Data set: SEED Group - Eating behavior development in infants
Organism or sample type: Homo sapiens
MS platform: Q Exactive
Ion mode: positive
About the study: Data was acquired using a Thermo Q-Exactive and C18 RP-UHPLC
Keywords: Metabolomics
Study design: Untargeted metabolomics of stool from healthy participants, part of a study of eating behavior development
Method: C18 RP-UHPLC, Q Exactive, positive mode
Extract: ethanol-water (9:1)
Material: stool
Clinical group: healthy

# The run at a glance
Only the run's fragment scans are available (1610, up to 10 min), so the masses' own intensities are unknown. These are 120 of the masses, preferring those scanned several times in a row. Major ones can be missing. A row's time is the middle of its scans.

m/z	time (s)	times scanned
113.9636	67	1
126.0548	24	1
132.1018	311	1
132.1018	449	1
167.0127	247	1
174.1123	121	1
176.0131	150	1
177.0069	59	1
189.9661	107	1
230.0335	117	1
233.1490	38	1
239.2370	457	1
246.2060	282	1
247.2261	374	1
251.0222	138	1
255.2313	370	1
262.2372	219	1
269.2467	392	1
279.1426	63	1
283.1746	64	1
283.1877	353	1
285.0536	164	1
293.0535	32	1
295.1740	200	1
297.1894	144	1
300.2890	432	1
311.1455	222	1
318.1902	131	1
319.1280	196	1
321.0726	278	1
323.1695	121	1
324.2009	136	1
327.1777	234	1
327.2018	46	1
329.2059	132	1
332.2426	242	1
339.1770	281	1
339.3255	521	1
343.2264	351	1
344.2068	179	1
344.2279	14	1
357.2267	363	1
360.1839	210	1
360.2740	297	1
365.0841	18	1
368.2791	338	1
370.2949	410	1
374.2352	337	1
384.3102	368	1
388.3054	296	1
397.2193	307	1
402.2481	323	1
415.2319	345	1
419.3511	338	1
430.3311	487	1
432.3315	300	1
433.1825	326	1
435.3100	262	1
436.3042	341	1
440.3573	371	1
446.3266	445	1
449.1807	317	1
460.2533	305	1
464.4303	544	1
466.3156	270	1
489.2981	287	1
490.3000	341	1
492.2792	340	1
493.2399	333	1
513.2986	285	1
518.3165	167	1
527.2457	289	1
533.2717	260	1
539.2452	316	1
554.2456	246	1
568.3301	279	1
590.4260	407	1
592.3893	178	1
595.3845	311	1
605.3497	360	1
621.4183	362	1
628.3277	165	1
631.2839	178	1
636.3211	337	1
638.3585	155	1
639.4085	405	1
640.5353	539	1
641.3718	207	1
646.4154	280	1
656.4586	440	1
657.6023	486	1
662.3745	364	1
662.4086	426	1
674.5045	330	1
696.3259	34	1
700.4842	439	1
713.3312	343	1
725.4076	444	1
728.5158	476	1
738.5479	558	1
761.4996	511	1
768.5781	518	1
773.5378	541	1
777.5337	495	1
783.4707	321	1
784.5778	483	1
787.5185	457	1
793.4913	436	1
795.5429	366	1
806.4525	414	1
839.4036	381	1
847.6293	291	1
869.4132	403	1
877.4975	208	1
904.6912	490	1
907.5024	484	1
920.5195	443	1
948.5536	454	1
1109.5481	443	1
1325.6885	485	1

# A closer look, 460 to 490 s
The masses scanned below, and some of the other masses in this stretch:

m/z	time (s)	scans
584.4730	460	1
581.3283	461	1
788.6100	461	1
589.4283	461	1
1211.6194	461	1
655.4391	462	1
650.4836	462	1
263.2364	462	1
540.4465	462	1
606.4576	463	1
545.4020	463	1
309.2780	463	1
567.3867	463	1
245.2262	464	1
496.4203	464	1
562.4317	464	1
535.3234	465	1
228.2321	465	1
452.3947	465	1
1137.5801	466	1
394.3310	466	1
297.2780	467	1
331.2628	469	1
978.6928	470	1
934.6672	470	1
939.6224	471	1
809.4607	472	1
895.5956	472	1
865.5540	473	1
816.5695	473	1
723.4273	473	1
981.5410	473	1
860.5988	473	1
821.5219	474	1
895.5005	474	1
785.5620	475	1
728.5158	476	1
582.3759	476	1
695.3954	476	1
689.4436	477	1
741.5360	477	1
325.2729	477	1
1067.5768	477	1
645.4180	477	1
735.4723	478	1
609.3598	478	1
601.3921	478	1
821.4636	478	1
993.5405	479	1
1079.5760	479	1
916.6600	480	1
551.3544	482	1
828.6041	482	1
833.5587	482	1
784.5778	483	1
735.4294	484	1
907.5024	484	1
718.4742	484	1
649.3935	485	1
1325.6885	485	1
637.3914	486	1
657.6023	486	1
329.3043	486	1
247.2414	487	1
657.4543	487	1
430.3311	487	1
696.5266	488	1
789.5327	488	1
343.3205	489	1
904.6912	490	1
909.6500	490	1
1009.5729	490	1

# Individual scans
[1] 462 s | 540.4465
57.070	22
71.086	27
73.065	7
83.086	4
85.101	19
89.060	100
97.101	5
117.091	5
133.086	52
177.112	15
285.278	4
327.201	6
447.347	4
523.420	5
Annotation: Assigned ions: 85.101 C6H13+, 73.065 C4H9O+, 71.086 C5H11+, 57.070 C4H9+. Likely formula C28H58O8 ([M+NH4]+, ion C28H62NO8+). Confidence 0.98. Likely class: Organooxygen compounds.
Possible structures for C28H58O8 [M+NH4]+ (probability): CCCCCCCCCCCCCCOCCOCCOCCOCCOCCOCCOCCO, p=48%; not listed, p=52%

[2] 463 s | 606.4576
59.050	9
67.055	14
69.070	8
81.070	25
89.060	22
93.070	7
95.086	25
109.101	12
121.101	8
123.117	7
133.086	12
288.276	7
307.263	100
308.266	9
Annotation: Fragment formulas: 307.263 C20H35O2+, 95.086 C7H11+, 81.070 C6H9+, 67.055 C5H7+. Likely formula C32H60O9 ([M+NH4]+, ion C32H64NO9+). Confidence 0.86. Likely class: Fatty Acyls.
Possible structures for C32H60O9 [M+NH4]+ (probability): CCCCCC=CCC=CCCCCCCCC(=O)OCCOCCOCCOCCOCCOCCOCCO (in silico), p=18%; not listed, p=82%

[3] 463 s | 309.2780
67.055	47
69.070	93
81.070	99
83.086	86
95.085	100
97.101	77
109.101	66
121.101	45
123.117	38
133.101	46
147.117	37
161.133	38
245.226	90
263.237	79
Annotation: Assigned product ions: 263.237 C18H31O+, 245.226 C18H29+, 95.085 C7H11+, 83.086 C6H11+, 81.070 C6H9+, 69.070 C5H9+. Likely formula C20H36O2 ([M+H]+, ion C20H37O2+). Confidence 0.70. Likely class: Fatty Acyls.

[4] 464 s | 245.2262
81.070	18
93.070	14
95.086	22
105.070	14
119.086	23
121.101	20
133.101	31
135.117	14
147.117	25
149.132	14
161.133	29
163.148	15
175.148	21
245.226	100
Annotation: Assigned product ions: 161.133 C12H17+, 147.117 C11H15+, 119.086 C9H11+, 95.086 C7H11+. Ion formula C18H29+; adduct and structure open. Confidence 1.00.

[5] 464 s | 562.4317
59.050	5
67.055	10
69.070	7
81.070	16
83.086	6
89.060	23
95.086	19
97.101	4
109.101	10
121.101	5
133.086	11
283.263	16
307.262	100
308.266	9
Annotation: Assigned ions: 307.262 C20H35O2+, 283.263 C18H35O2+, 109.101 C8H13+, 95.086 C7H11+, 81.070 C6H9+, 67.055 C5H7+. [M+NH4]+ of C30H56O8; a weak lead is CCCCCC=CCC=CCCCCCCCC(=O)OCCOCCOCCOCCOCCOCCO or something close to it. Confidence 0.62. Likely class: Fatty Acyls.

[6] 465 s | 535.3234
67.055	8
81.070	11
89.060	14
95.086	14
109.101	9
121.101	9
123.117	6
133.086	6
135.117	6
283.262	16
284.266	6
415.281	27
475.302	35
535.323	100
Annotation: Fragments: 475.302 C26H44NaO6+, 415.281 C24H40NaO4+. Likely formula C28H48O8 ([M+Na]+, ion C28H48NaO8+). Confidence 0.95.

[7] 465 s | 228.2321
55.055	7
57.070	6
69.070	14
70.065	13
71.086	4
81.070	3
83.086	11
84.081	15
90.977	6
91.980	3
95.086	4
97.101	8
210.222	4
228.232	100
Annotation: Likely formula C14H29NO ([M+H]+, ion C14H30NO+). Confidence 0.86.

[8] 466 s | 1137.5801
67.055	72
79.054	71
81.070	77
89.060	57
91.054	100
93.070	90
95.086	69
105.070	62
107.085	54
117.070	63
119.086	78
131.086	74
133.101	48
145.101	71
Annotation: Fragments with one fitting formula: 131.086 C10H11+, 119.086 C9H11+, 93.070 C7H9+, 91.054 C7H7+, 81.070 C6H9+. Often a marker: 91.054 (benzyl or tropylium); isomers are possible. No confident formula. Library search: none.

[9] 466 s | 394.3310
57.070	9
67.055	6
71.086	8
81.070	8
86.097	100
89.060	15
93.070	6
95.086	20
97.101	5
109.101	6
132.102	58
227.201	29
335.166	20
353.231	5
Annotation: A weak lead: FA 18:2 amide of leucine, C24H43NO3, [M+H]+. This scan alone may not settle the call. Confidence 0.56.

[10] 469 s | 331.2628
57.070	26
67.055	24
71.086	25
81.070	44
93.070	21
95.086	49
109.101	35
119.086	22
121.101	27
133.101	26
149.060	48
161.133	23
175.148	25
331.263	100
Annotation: Assigned product ions: 149.060 C9H9O2+, 109.101 C8H13+, 95.086 C7H11+, 81.070 C6H9+, 71.086 C5H11+, 57.070 C4H9+. Ion formula C22H35O2+; adduct and structure open. Confidence 1.00.

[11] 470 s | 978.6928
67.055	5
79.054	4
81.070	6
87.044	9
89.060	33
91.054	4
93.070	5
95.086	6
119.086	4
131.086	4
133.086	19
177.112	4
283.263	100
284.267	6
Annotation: Assigned ions: 283.263 C18H35O2+, 89.060 C4H9O2+, 87.044 C4H7O2+, 81.070 C6H9+. Likely formula C48H96O18 ([M+NH4]+, ion C48H100NO18+). Confidence 0.71.
Possible structures for C48H96O18 [M+NH4]+ (probability): CCCCCCCCCCCCCCCC(=O)OCCOCCOCCOCCOCCOCCOCCOCCOCCOCCOCCOCCOCCOCCOCCOCCO (in silico), p=21%; not listed, p=79%

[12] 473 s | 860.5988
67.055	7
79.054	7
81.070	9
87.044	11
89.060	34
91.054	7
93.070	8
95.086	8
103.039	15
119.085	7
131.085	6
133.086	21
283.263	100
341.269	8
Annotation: Assigned ions: 283.263 C18H35O2+, 89.060 C4H9O2+. Likely formula C42H82O16 ([M+NH4]+, ion C42H86NO16+). Confidence 0.92. Likely class: Carboxylic acids and derivatives.

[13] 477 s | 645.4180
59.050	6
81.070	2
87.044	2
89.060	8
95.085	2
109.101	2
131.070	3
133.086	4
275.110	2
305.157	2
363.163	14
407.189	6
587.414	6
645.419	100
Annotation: Likely formula C32H62O11 ([M+Na]+, ion C32H62NaO11+). Another ion of the same compound would help confirm this. Confidence 0.77.

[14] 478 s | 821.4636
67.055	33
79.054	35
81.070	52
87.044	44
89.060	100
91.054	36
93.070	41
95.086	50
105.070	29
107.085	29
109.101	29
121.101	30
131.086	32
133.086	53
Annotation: Ion formula probably C42H70NaO14+. Another ion of the same compound would help confirm this. Confidence 0.72.

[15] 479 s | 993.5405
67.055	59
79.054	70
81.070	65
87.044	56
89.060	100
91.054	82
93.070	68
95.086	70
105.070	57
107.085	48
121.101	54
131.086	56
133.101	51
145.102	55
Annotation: Fragment formulas: 91.054 C7H7+, 89.060 C4H9O2+, 79.054 C6H7+. Formula only (level 4): C52H80O18, [M+H]+.

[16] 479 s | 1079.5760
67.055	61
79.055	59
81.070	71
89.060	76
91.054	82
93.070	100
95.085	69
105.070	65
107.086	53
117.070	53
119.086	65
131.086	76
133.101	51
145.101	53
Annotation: Fragments with one fitting formula: 131.086 C10H11+, 93.070 C7H9+, 91.054 C7H7+, 89.060 C4H9O2+, 81.070 C6H9+. Often a marker: 91.054 (benzyl or tropylium), 89.060 (polyethylene glycol unit); isomers are possible. No confident formula. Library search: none.

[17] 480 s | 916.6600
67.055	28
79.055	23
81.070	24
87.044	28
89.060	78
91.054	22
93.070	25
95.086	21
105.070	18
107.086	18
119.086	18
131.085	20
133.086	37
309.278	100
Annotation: Assigned product ions: 309.278 C20H37O2+, 89.060 C4H9O2+. Likely CCCCCCCCC=CCCCCCCCC(=O)OCCOCCOCCOCCOCCOCCOCCOCCOCCOCCOCCOCCOCCOCCO or a close isomer (C46H90O16, [M+NH4]+). Confidence 0.70.

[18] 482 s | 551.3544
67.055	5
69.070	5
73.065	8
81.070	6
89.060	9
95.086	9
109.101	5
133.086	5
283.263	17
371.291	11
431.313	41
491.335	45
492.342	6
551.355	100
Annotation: Fragments: 431.313 C25H44NaO4+, 371.291 C23H40NaO2+, 283.263 C18H35O2+, 95.086 C7H11+. Likely formula C29H52O8 ([M+Na]+, ion C29H52NaO8+). Confidence 0.97.

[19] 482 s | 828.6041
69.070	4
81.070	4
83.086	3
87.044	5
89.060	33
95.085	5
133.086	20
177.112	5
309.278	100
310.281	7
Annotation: Peaks explained: 309.278 C20H37O2+, 177.112 C8H17O4+, 95.085 C7H11+, 89.060 C4H9O2+, 87.044 C4H7O2+, 81.070 C6H9+. [M+NH4]+ of C42H82O14; a weak lead is CCCCCCCCC=CCCCCCCCC(=O)OCCOCCOCCOCCOCCOCCOCCOCCOCCOCCOCCOCCO or something close to it. Confidence 0.68.

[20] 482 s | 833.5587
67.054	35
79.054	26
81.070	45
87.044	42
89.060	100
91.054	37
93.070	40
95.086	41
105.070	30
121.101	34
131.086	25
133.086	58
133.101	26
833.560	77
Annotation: Comes out with scan 19, and the two masses fit one molecule, C42H82O14, as [M+NH4]+ there and [M+Na]+ here. That would make the ion C42H82NaO14+.

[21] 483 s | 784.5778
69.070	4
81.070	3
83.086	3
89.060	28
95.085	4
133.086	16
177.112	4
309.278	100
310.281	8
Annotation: Likely formula C40H78O13 ([M+NH4]+, ion C40H82NO13+). Confidence 0.98.
Possible structures for C40H78O13 [M+NH4]+ (probability): CCCCCCCCC=CCCCCCCCC(=O)OCCOCCOCCOCCOCCOCCOCCOCCOCCOCCOCCO (in silico), p=20%; not listed, p=80%

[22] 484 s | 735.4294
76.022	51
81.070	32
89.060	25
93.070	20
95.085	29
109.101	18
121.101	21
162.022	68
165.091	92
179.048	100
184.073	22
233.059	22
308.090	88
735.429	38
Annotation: Fragments with one fitting formula: 109.101 C8H13+, 95.085 C7H11+, 93.070 C7H9+, 89.060 C4H9O2+, 81.070 C6H9+. Often a marker: 89.060 (polyethylene glycol unit); isomers are possible. No confident formula. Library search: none.

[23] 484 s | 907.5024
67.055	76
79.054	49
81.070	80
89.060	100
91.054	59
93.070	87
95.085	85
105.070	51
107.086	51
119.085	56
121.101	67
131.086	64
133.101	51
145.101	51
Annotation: Fragments with one fitting formula: 95.085 C7H11+, 93.070 C7H9+, 89.060 C4H9O2+, 81.070 C6H9+, 67.055 C5H7+. Often a marker: 89.060 (polyethylene glycol unit); isomers are possible. No confident formula. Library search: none.

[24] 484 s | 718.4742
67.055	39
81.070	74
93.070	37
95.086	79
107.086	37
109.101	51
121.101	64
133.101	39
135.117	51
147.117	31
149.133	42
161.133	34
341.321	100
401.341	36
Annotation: Fragments: 341.321 C25H41+, 149.133 C11H17+, 135.117 C10H15+, 109.101 C8H13+, 95.086 C7H11+, 81.070 C6H9+. Ion C37H68NO12+; neutral C37H64O12, RDBE 6; structure open.

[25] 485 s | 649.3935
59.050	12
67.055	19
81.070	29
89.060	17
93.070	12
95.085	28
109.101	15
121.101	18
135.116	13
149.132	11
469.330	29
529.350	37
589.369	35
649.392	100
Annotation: Mass differences fit C6H12O6 to 469.330. Fragments with one fitting formula: 109.101 C8H13+, 95.085 C7H11+, 89.060 C4H9O2+, 81.070 C6H9+, 67.055 C5H7+. Often a marker: 89.060 (polyethylene glycol unit); isomers are possible. No confident formula. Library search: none.

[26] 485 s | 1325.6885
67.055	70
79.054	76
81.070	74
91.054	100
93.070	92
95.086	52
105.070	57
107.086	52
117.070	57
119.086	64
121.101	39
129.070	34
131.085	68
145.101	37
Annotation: Fragments with one fitting formula: 93.070 C7H9+, 91.054 C7H7+, 81.070 C6H9+, 79.054 C6H7+, 67.055 C5H7+. Often a marker: 91.054 (benzyl or tropylium); isomers are possible. No confident formula. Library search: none.

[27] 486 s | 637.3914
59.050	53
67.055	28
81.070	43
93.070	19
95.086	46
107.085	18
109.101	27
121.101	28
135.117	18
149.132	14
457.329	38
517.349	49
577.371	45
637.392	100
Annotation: Mass differences fit C2H4O2 to 577.371, C6H12O6 to 457.329. Fragments with one fitting formula: 109.101 C8H13+, 95.086 C7H11+, 81.070 C6H9+, 67.055 C5H7+, 59.050 C3H7O+. No confident formula. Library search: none.

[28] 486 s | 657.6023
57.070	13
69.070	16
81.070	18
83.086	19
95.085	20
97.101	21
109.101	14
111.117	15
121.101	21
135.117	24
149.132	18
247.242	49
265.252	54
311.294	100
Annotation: Ion formula probably C40H81O6+. Another ion of the same compound would help confirm this. Confidence 0.61.

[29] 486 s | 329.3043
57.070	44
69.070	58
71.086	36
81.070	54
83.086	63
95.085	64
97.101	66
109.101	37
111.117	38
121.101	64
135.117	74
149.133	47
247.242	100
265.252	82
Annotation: Fragments: 265.252 C18H33O+, 247.242 C18H31+, 135.117 C10H15+, 97.101 C7H13+, 95.085 C7H11+, 83.086 C6H11+. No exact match. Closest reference: MG 18:1 ([M+H]+ 357.2999), shifted by -27.9949 (-CO). Likely C20H40O3, observed as [M+H]+.

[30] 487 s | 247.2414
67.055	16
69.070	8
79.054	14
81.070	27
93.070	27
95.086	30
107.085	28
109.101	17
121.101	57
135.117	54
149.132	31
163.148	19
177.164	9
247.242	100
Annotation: Assigned product ions: 149.132 C11H17+, 135.117 C10H15+, 107.085 C8H11+, 95.086 C7H11+, 93.070 C7H9+, 81.070 C6H9+. Ion formula C18H31+; adduct and structure open. Confidence 1.00.

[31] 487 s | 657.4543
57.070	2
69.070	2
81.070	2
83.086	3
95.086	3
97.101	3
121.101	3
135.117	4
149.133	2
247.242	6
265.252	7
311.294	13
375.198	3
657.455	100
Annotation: [M+Na]+ of C34H66O10; a weak lead is CCCCCCCCC=CCCCCCCCC(=O)OCCOCCOCCOCCOCCOCCOCCOCCO or something close to it. Another ion of the same compound would help confirm this. Confidence 0.52.

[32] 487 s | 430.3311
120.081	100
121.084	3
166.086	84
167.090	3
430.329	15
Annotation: Fragments: 166.086 C9H12NO2+, 120.081 C8H10N+. A weak lead: FA 18:1 amide of phenylalanine, C27H43NO3, [M+H]+. Confidence 0.53.

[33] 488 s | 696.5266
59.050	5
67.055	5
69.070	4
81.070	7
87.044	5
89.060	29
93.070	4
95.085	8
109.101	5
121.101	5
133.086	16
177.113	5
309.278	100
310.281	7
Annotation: Fragment formulas: 309.278 C20H37O2+, 95.085 C7H11+, 89.060 C4H9O2+. [M+NH4]+ of C36H70O11; a weak lead is CCCCCCCCC=CCCCCCCCC(=O)OCCOCCOCCOCCOCCOCCOCCOCCOCCO or something close to it. Confidence 0.63. Likely class: Fatty Acyls.

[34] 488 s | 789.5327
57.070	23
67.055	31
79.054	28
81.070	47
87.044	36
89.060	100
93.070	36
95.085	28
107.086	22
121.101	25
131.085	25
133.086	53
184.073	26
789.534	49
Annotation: Likely formula C40H78O13 ([M+Na]+, ion C40H78NaO13+). Another ion of the same compound would help confirm this. Confidence 0.80.

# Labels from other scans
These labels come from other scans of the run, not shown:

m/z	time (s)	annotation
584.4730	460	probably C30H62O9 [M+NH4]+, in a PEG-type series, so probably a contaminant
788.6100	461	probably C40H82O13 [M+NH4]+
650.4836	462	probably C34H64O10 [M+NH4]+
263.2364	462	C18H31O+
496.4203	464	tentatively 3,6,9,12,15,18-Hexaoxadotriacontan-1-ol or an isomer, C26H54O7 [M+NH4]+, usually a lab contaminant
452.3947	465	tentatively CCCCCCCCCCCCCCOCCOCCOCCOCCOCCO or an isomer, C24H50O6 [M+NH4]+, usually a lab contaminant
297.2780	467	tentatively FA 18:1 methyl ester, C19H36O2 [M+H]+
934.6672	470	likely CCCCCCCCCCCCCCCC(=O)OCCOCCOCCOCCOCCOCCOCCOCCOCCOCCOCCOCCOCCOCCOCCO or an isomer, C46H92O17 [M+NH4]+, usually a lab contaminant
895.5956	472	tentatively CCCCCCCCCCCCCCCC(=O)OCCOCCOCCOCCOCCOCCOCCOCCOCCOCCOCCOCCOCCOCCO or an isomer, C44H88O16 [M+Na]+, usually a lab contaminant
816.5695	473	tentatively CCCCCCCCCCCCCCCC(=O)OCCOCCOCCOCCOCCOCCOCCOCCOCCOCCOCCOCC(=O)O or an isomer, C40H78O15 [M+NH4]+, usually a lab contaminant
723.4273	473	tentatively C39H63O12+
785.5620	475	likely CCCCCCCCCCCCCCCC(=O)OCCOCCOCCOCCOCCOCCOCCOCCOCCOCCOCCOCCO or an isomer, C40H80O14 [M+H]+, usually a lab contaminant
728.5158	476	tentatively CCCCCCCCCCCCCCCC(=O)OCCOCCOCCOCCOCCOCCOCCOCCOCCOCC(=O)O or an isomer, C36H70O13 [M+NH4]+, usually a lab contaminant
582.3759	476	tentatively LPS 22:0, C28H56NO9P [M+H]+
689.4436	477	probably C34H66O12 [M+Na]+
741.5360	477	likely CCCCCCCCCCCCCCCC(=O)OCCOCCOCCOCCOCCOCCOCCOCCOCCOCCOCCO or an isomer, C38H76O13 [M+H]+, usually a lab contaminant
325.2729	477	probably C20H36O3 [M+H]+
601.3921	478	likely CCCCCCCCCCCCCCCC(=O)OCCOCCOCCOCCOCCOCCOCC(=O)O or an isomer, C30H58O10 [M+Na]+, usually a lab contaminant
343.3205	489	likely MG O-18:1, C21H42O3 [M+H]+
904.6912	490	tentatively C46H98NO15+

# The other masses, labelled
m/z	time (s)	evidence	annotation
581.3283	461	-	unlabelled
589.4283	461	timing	probably [M+Na]+ of the molecule that gives 584.4730 (C30H62O9), in a PEG-type series, so probably a contaminant
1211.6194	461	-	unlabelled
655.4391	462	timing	probably [M+Na]+ of the molecule that gives 650.4836 (C34H64O10)
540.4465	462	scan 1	probably C28H58O8 [M+NH4]+, in a PEG-type series, so probably a contaminant
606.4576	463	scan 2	probably C32H60O9 [M+NH4]+
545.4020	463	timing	probably [M+Na]+ of the molecule that gives 540.4465 (C28H58O8), in a PEG-type series, so probably a contaminant
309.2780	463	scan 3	probably C20H36O2 [M+H]+
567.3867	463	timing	probably [M+Na]+ of the molecule that gives 562.4317 (tentatively CCCCCC=CCC=CCCCCCCCC(=O)OCCOCCOCCOCCOCCOCCO or an isomer), usually a lab contaminant
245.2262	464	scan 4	C18H29+
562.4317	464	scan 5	tentatively CCCCCC=CCC=CCCCCCCCC(=O)OCCOCCOCCOCCOCCOCCO or an isomer, C30H56O8 [M+NH4]+, usually a lab contaminant
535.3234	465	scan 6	probably C28H48O8 [M+Na]+
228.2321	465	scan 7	probably C14H29NO [M+H]+
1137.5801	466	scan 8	unlabelled
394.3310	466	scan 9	tentatively FA 18:2 amide of leucine, C24H43NO3 [M+H]+
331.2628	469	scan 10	C22H35O2+
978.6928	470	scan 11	probably C48H96O18 [M+NH4]+
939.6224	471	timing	probably [M+Na]+ of the molecule that gives 934.6672 (C46H92O17), usually a lab contaminant
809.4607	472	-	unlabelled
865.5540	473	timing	probably [M+Na]+ of the molecule that gives 860.5988 (C42H82O16)
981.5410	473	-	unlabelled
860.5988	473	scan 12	probably C42H82O16 [M+NH4]+
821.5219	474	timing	probably [M+Na]+ of the molecule that gives 816.5695 (C40H78O15), usually a lab contaminant
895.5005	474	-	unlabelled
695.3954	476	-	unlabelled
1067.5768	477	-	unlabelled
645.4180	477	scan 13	probably C32H62O11 [M+Na]+
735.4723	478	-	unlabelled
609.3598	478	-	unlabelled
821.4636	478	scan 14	tentatively C42H70NaO14+
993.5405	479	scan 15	probably C52H80O18 [M+H]+
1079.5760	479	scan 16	unlabelled
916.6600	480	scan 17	likely CCCCCCCCC=CCCCCCCCC(=O)OCCOCCOCCOCCOCCOCCOCCOCCOCCOCCOCCOCCOCCOCCO or an isomer, C46H90O16 [M+NH4]+, usually a lab contaminant
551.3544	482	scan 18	probably C29H52O8 [M+Na]+
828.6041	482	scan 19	tentatively CCCCCCCCC=CCCCCCCCC(=O)OCCOCCOCCOCCOCCOCCOCCOCCOCCOCCOCCOCCO or an isomer, C42H82O14 [M+NH4]+, usually a lab contaminant
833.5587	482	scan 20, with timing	probably [M+Na]+ of the molecule that gives 828.6041 (C42H82O14), usually a lab contaminant
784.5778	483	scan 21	probably C40H78O13 [M+NH4]+
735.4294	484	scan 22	unlabelled
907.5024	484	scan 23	unlabelled
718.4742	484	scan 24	C37H68NO12+
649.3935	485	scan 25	unlabelled
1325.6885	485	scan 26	unlabelled
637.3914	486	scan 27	unlabelled
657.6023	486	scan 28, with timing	probably [2M+H]+ of the molecule that gives 329.3043 (C20H40O3)
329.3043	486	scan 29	probably C20H40O3 [M+H]+
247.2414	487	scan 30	C18H31+
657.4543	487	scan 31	tentatively CCCCCCCCC=CCCCCCCCC(=O)OCCOCCOCCOCCOCCOCCOCCOCCO or an isomer, C34H66O10 [M+Na]+, usually a lab contaminant
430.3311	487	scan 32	tentatively FA 18:1 amide of phenylalanine, C27H43NO3 [M+H]+
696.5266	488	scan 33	tentatively CCCCCCCCC=CCCCCCCCC(=O)OCCOCCOCCOCCOCCOCCOCCOCCOCCO or an isomer, C36H70O11 [M+NH4]+, usually a lab contaminant
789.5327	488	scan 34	probably C40H78O13 [M+Na]+
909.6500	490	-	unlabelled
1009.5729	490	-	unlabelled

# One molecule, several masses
- At 460 s, 2 masses probably come from one molecule, C30H62O9, in a PEG-type series, so probably a contaminant: 584.4730 [M+NH4]+ and 589.4283 [M+Na]+.
- At 462 s, 2 masses probably come from one molecule, C34H64O10: 650.4836 [M+NH4]+ and 655.4391 [M+Na]+.
- At 462 s, 2 masses probably come from one molecule, C28H58O8, in a PEG-type series, so probably a contaminant: 540.4465 [M+NH4]+ and 545.4020 [M+Na]+.
- At 464 s, 2 masses probably come from one molecule, tentatively CCCCCC=CCC=CCCCCCCCC(=O)OCCOCCOCCOCCOCCOCCO or an isomer (C30H56O8), usually a lab contaminant: 562.4317 [M+NH4]+ and 567.3867 [M+Na]+.
- At 470 s, 2 masses probably come from one molecule, likely CCCCCCCCCCCCCCCC(=O)OCCOCCOCCOCCOCCOCCOCCOCCOCCOCCOCCOCCOCCOCCOCCO or an isomer (C46H92O17), usually a lab contaminant: 934.6672 [M+NH4]+ and 939.6224 [M+Na]+.
- At 473 s, 2 masses probably come from one molecule, tentatively CCCCCCCCCCCCCCCC(=O)OCCOCCOCCOCCOCCOCCOCCOCCOCCOCCOCCOCC(=O)O or an isomer (C40H78O15), usually a lab contaminant: 816.5695 [M+NH4]+ and 821.5219 [M+Na]+.
- At 473 s, 2 masses probably come from one molecule, C42H82O16: 860.5988 [M+NH4]+ and 865.5540 [M+Na]+.
- At 482 s, 2 masses probably come from one molecule, tentatively CCCCCCCCC=CCCCCCCCC(=O)OCCOCCOCCOCCOCCOCCOCCOCCOCCOCCOCCOCCO or an isomer (C42H82O14), usually a lab contaminant: 828.6041 [M+NH4]+ and 833.5587 [M+Na]+.
- At 486 s, 2 masses probably come from one molecule, C20H40O3: 329.3043 [M+H]+ and 657.6023 [2M+H]+.